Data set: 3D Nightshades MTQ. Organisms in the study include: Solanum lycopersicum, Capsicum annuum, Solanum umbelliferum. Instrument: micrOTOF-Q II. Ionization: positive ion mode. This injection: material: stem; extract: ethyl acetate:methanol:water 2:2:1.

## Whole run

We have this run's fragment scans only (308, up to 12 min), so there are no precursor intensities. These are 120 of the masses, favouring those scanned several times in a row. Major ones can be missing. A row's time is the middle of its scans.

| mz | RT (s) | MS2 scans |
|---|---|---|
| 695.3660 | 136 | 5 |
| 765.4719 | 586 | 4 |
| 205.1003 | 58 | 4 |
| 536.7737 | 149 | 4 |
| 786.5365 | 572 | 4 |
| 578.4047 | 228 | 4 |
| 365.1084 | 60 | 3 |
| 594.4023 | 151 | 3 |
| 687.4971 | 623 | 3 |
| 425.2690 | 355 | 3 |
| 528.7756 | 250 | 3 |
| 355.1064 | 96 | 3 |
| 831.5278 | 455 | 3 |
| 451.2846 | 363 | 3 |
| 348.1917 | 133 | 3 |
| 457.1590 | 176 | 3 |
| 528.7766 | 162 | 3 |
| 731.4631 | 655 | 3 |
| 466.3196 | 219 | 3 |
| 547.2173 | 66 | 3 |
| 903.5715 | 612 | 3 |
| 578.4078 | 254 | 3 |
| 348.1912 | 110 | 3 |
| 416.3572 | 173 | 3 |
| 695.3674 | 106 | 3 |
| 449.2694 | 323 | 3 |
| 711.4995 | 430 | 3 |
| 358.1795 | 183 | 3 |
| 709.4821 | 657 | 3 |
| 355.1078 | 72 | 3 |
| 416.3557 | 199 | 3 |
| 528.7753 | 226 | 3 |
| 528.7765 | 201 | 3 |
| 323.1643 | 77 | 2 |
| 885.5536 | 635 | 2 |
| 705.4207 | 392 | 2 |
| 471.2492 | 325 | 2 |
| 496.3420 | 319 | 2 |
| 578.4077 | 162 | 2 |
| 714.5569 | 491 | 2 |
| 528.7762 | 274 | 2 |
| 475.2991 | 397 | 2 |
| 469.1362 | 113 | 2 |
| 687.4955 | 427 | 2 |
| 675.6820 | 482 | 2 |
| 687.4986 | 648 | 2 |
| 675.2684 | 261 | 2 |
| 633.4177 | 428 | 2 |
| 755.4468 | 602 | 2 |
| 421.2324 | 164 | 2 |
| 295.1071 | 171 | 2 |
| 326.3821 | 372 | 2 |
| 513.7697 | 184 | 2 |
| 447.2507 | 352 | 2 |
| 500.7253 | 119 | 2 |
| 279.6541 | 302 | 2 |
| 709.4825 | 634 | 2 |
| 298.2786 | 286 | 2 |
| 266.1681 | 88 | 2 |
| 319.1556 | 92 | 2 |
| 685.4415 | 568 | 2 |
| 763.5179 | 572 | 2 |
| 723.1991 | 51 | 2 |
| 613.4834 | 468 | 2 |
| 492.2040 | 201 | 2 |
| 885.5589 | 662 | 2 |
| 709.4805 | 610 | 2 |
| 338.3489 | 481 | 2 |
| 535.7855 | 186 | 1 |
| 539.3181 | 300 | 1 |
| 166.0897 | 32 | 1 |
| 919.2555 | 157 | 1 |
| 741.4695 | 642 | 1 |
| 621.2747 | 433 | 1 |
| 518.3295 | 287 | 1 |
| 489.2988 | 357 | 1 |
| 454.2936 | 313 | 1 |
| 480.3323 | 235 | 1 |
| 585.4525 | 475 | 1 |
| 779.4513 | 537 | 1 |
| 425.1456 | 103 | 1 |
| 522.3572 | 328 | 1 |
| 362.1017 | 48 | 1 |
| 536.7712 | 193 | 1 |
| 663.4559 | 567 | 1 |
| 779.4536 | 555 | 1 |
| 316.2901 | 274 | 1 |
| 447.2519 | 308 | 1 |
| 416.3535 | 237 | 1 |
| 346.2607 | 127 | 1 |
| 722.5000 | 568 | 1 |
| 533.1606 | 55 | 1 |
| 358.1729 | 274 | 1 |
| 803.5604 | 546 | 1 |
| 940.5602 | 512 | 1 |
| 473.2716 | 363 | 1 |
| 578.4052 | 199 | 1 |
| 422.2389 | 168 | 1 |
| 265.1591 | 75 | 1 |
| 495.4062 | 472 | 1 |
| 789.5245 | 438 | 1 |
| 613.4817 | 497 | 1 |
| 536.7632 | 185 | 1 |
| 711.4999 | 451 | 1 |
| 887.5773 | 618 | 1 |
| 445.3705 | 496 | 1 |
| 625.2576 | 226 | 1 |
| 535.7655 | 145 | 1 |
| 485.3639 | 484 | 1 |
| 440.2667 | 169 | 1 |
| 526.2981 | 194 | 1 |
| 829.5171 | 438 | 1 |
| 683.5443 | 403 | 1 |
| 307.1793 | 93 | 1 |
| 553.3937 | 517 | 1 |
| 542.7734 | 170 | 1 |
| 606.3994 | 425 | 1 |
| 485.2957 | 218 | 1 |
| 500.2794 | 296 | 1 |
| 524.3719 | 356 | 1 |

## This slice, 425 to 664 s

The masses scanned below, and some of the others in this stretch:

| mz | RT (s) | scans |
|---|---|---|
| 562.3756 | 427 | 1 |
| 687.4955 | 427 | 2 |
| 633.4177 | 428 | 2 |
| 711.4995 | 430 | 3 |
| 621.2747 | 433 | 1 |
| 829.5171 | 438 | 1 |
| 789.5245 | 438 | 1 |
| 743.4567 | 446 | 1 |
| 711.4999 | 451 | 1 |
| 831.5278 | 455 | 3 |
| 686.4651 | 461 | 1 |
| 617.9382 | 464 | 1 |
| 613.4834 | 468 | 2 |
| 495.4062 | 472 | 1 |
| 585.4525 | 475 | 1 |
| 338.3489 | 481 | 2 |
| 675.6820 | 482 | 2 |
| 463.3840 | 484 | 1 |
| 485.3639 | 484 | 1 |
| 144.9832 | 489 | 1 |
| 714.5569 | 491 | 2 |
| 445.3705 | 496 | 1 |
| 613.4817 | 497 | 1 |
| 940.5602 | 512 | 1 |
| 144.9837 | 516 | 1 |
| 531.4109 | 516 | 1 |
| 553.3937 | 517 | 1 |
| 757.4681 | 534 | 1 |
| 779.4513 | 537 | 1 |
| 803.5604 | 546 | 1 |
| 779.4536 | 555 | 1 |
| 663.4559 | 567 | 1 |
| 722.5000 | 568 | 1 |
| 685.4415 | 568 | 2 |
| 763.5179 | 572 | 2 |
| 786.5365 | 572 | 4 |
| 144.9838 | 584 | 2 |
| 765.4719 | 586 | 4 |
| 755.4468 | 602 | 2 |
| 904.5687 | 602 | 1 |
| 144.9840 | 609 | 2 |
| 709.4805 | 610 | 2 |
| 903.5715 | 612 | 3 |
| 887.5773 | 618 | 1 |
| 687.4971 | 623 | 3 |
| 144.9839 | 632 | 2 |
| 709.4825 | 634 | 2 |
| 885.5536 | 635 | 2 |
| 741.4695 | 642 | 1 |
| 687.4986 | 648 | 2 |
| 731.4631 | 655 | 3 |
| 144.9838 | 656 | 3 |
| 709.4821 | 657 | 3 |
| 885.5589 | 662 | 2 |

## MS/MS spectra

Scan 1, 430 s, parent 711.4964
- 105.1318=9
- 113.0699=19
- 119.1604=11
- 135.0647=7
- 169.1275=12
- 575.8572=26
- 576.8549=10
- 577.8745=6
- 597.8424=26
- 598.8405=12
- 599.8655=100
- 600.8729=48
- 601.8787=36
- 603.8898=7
Ion formula probably C40H72O8P+. This scan alone may not settle the call. Some main peaks are unassigned, so the spectrum may be mixed.

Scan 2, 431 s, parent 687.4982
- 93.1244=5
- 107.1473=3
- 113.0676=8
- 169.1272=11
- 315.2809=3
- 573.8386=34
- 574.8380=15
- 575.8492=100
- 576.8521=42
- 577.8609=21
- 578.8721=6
The ion is C38H72O8P+. This scan alone may not settle the call. Some main peaks are unassigned, so the spectrum may be mixed.

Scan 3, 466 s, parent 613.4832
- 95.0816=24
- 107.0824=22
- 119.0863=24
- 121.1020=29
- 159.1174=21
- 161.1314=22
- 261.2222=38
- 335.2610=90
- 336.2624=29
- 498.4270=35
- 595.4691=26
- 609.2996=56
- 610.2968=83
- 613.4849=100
Likely formula C39H64O5 ([M+H]+, ion C39H65O5+). Estimated probability 0.76.
Fragment ions: 119.0863 C9H11+; 121.1020 C9H13+; 159.1174 C12H15+; 161.1314 C12H17+; 261.2222 C18H29O+; 335.2610 C21H35O3+; 595.4691 C39H63O4+; 613.4849 C39H65O5+ precursor

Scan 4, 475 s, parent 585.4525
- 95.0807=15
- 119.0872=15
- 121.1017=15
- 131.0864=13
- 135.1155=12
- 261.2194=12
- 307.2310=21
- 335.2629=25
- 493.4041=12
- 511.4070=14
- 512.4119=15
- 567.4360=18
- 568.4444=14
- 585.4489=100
The ion is C37H61O5+. Estimated probability 0.99. Likely class: Glycerolipids.
Fragment ions: 119.0872 C9H11+; 121.1017 C9H13+; 131.0864 C10H11+; 135.1155 C10H15+; 261.2194 C18H29O+; 493.4041 C34H53O2+; 567.4360 C37H59O4+; 585.4489 C37H61O5+ precursor

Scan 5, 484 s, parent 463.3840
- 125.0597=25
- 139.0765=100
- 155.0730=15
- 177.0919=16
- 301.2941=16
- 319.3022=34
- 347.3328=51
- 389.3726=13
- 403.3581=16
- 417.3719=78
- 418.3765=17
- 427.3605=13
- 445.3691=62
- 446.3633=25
Ion formula probably C29H51O4+. This scan alone may not settle the call. Estimated probability 0.67.
Ranked candidates for C29H50O4 [M+H]+: Alpha-Tocospiro A, CC(=O)C1(O)C(C)=C(C)C(=O)C12CCC(C)(CCCC(C)CCCC(C)CCCC(C)C)O2 (0.13); CC(=O)C12OC(C)(CCCC(C)CCCC(C)CCCC(C)C)CCC1(O)C(=O)C(C)=C2C (0.06); CC1=C(C)C(=O)C2(CCC(C)(CCCC(C)CCCC(C)CCCC(C)C)O2)C(C)(O)C1=O (0.03); CC1=C2CCC(C)(CCCC(C)CCCC(C)CCCC(C)C)OC23OC3(C)C(C)(O)C1=O (0.03); not listed (0.75)
Fragment ions: 125.0597 C7H9O2+; 139.0765 C8H11O2+; 177.0919 C11H13O2+; 319.3022 C22H39O+; 347.3328 C24H43O+; 403.3581 C27H47O2+; 417.3719 C28H49O2+; 427.3605 C29H47O2+; 445.3691 C29H49O3+

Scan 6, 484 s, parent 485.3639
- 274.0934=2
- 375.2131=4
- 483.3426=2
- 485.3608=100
Ion formula probably C29H50NaO4+. Another ion of the same compound would help confirm this.

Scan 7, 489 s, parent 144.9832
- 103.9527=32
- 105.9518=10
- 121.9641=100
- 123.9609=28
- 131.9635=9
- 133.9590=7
Likely inorganic or metal-containing ion. Estimated probability 0.80.

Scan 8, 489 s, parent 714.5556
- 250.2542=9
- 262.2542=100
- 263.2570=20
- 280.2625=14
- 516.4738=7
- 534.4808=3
Tentatively the lipid HexCer 34:2;O3 (C40H75NO9, [M+H]+). Estimated probability 0.52.
Fragment ions: 250.2542 C17H32N+; 262.2542 C18H32N+; 280.2625 C18H34NO+; 516.4738 C34H62NO2+

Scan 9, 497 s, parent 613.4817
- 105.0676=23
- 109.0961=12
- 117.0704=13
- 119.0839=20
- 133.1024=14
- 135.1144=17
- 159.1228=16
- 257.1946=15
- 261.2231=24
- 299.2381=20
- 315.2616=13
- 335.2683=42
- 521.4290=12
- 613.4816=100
Ion formula probably C39H65O5+.

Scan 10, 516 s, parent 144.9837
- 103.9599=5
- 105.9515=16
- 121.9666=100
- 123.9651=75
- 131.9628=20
Ion formula probably C5H2N2NaS+. This spectrum alone may not be enough to confirm it. Some main peaks are unassigned, so the spectrum may be mixed.

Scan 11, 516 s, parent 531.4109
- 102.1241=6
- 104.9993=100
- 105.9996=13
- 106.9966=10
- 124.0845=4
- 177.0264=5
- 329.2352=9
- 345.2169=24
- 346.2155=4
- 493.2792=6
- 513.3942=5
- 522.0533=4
Ion formula probably C30H59O5S+. Estimated probability 0.62.
Ranked candidates for C30H58O5S [M+H]+: Didodecyl 3,3'-sulphinylbispropionate, CCCCCCCCCCCCOC(=O)CC[S+]([O-])CCC(=O)OCCCCCCCCCCCC (0.19); not listed (0.81)
Fragment ions: 104.9993 C3H5O2S+; 329.2352 C18H33O5+; 513.3942 C30H57O4S+

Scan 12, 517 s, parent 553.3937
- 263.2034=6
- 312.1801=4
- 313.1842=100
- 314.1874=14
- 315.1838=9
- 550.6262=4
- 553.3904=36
Likely formula C30H58O5S ([M+Na]+, ion C30H58NaO5S+). Estimated probability 0.71.
Ranked candidates for C30H58O5S [M+Na]+: Didodecyl 3,3'-sulphinylbispropionate, CCCCCCCCCCCCOC(=O)CC[S+]([O-])CCC(=O)OCCCCCCCCCCCC (0.37); not listed (0.63)

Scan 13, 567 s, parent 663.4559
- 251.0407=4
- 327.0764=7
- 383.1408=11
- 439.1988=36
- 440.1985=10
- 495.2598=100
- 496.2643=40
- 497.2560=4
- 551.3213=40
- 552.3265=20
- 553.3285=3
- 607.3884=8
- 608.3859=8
Likely Tris(2,4-di-tert-butylphenyl)phosphate, CC(C)(C)c1ccc(OP(=O)(Oc2ccc(C(C)(C)C)cc2C(C)(C)C)Oc2ccc(C(C)(C)C)cc2C(C)(C)C)c(C(C)(C)C)c1 (C42H63O4P, [M+H]+). Some main peaks are unassigned, so the spectrum may be mixed.

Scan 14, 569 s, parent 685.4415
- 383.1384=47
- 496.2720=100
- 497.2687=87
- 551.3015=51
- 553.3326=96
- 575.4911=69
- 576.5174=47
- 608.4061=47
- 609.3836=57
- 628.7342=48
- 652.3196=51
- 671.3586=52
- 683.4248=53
Appears at about the same time as scan 13, and together they fit one molecule, C42H63O4P, as [M+H]+ there and [M+Na]+ here. The ion is then C42H63NaO4P+.

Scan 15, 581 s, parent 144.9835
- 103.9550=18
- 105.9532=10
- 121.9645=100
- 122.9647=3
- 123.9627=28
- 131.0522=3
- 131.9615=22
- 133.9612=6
Likely inorganic or metal-containing ion. This scan alone may not settle the call. Estimated probability 0.52.

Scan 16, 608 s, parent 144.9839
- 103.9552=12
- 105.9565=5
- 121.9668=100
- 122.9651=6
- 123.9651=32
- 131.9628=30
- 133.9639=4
Ion formula probably C5H2N2NaS+. This spectrum alone may not be enough to confirm it. Some main peaks are unassigned, so the spectrum may be mixed.

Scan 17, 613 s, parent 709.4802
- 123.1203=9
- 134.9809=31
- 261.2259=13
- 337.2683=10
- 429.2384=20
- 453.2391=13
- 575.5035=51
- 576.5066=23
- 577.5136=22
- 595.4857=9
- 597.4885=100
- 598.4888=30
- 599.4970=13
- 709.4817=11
The ion is C38H71NaO8P+. Estimated probability 0.93. Likely class: Glycerophospholipids.
Fragment ions: 134.9809 CH5NaO4P+; 453.2391 C22H39NaO6P+; 709.4817 C38H71NaO8P+ precursor

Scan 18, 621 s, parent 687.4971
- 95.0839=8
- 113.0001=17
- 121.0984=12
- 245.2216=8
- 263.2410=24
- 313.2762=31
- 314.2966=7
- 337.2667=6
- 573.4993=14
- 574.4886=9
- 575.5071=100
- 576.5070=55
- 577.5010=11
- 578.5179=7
[M+H]+ of C38H71O8P; a weak lead is CCCCCC=CCC=CCCCCCCCC(=O)OC(COC(=O)CCCCCCCCCCCCCCC)COP(=O)(O)OC or something close to it. Estimated probability 0.59. Likely class: Glycerophospholipids.
Fragment ions: 95.0839 C7H11+; 113.0001 CH6O4P+; 313.2762 C19H37O3+; 573.4993 C34H70O4P+; 575.5071 C37H67O4+

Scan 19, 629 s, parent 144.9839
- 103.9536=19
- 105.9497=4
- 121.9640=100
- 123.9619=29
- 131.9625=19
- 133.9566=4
Likely inorganic or metal-containing ion. This scan alone may not settle the call. Estimated probability 0.69.

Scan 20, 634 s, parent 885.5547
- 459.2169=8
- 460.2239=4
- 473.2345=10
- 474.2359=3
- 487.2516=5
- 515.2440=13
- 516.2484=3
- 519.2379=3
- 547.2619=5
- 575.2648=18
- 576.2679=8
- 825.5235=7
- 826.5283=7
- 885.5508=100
Ion formula probably C55H73N4O6+. Estimated probability 0.53.
Fragment ions: 519.2379 C32H31N4O3+; 575.2648 C35H35N4O4+; 885.5508 C55H73N4O6+ precursor

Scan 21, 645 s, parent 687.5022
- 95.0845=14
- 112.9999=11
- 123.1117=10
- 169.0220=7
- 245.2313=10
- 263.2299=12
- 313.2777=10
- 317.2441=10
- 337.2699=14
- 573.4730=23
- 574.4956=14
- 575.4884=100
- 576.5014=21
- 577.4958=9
Ion formula probably C38H72O8P+. Another ion of the same compound would help confirm this.

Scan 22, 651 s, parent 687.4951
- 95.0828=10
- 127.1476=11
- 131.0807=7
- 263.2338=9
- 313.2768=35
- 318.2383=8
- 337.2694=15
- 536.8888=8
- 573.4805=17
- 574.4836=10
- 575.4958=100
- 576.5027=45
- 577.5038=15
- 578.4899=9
[M+H]+ of C38H71O8P; a weak lead is CCCCCC=CCC=CCCCCCCCC(=O)OC(COC(=O)CCCCCCCCCCCCCCC)COP(=O)(O)OC or something close to it. Estimated probability 0.59. Likely class: Glycerophospholipids.
Fragment ions: 127.1476 C9H19+; 313.2768 C19H37O3+

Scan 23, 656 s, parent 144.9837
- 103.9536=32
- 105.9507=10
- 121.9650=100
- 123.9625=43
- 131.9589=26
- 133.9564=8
Likely inorganic or metal-containing ion. This scan alone may not settle the call. Estimated probability 0.77.

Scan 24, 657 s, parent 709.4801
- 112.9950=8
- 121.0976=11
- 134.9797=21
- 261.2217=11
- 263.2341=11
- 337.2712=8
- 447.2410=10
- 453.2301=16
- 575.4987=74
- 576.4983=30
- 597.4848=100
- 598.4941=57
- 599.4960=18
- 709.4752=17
[M+Na]+ of C38H71O8P; a weak lead is CCCCCC=CCC=CCCCCCCCC(=O)OC(COC(=O)CCCCCCCCCCCCCCC)COP(=O)(O)OC or something close to it. Estimated probability 0.65. Likely class: Glycerophospholipids.

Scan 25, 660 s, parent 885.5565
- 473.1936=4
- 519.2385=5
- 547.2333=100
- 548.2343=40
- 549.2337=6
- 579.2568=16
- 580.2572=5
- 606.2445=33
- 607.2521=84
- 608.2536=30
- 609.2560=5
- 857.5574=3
Likely formula C55H72N4O6 ([M+H]+, ion C55H73N4O6+). Estimated probability 0.90. Likely class: Tetrapyrroles and derivatives.
Fragment ions: 519.2385 C32H31N4O3+; 547.2333 C33H31N4O4+; 579.2568 C34H35N4O5+; 607.2521 C35H35N4O6+

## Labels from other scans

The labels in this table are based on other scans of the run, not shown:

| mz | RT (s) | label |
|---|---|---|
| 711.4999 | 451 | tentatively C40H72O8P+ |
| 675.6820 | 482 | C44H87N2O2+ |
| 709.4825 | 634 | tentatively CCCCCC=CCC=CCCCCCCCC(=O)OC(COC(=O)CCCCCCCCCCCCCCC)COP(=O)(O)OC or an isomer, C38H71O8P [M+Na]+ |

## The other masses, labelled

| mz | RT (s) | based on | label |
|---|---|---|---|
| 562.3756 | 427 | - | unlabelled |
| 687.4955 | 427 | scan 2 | probably C38H72O8P+ (the spectrum may be mixed) |
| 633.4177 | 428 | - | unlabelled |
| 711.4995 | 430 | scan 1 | tentatively C40H72O8P+ (the spectrum may be mixed) |
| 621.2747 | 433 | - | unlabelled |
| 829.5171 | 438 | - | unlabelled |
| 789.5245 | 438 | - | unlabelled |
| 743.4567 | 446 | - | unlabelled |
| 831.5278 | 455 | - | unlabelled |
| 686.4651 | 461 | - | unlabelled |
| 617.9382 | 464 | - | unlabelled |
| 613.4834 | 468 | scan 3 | probably C39H64O5 [M+H]+ |
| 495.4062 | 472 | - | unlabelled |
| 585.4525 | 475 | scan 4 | C37H61O5+ |
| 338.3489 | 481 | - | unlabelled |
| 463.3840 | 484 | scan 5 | tentatively C29H51O4+ |
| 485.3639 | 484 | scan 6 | tentatively C29H50NaO4+ |
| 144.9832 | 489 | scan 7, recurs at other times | probably an inorganic or metal-containing ion (perhaps background, or a peak's tail) |
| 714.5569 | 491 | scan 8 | tentatively HexCer 34:2;O3, C40H75NO9 [M+H]+ |
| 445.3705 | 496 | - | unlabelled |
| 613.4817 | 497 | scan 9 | tentatively C39H65O5+ |
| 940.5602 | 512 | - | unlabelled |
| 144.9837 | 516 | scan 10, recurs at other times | tentatively C5H2N2NaS+ (the spectrum may be mixed) (perhaps background, or a peak's tail) |
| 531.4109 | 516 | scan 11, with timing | probably [M+H]+ of the molecule that gives 553.3937 (C30H58O5S) |
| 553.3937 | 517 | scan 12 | probably C30H58O5S [M+Na]+ |
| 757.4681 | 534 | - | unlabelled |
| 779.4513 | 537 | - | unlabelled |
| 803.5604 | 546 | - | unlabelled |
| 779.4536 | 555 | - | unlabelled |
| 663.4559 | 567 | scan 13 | likely Tris(2,4-di-tert-butylphenyl)phosphate, C42H63O4P [M+H]+ (the spectrum may be mixed), usually a lab contaminant |
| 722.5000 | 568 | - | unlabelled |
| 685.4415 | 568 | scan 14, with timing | probably [M+Na]+ of the molecule that gives 663.4559 (likely Tris(2,4-di-tert-butylphenyl)phosphate), usually a lab contaminant |
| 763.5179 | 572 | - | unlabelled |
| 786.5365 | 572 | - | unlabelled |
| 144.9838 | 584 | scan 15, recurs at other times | probably an inorganic or metal-containing ion (perhaps background, or a peak's tail) |
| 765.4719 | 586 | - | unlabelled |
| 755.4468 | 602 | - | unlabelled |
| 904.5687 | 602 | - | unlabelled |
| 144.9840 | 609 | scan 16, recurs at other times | tentatively C5H2N2NaS+ (the spectrum may be mixed) (perhaps background, or a peak's tail) |
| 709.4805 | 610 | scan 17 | C38H71NaO8P+ |
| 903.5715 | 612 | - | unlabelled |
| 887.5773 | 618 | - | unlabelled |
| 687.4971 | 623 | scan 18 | tentatively CCCCCC=CCC=CCCCCCCCC(=O)OC(COC(=O)CCCCCCCCCCCCCCC)COP(=O)(O)OC or an isomer, C38H71O8P [M+H]+ |
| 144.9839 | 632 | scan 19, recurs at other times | probably an inorganic or metal-containing ion (perhaps background, or a peak's tail) |
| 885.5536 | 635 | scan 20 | tentatively C55H73N4O6+ |
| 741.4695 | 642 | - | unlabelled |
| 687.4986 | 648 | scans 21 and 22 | tentatively CCCCCC=CCC=CCCCCCCCC(=O)OC(COC(=O)CCCCCCCCCCCCCCC)COP(=O)(O)OC or an isomer, C38H71O8P [M+H]+ |
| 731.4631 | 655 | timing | probably [M+2Na-H]+ of the molecule that gives 709.4821 (C38H71O8P) |
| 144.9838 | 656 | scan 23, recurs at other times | probably an inorganic or metal-containing ion (perhaps background, or a peak's tail) |
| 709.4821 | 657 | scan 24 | tentatively CCCCCC=CCC=CCCCCCCCC(=O)OC(COC(=O)CCCCCCCCCCCCCCC)COP(=O)(O)OC or an isomer, C38H71O8P [M+Na]+ |
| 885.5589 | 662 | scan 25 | probably C55H72N4O6 [M+H]+ |

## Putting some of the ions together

- At 517 s, 2 masses probably come from one molecule, C30H58O5S: 553.3937 [M+Na]+ and 531.4109 [M+H]+.
- At 567 s, 2 masses probably come from one molecule, likely Tris(2,4-di-tert-butylphenyl)phosphate (C42H63O4P), usually a lab contaminant: 663.4559 [M+H]+ and 685.4415 [M+Na]+.
- At 657 s, 2 masses probably come from one molecule, tentatively CCCCCC=CCC=CCCCCCCCC(=O)OC(COC(=O)CCCCCCCCCCCCCCC)COP(=O)(O)OC or an isomer (C38H71O8P): 709.4821 [M+Na]+ and 731.4631 [M+2Na-H]+.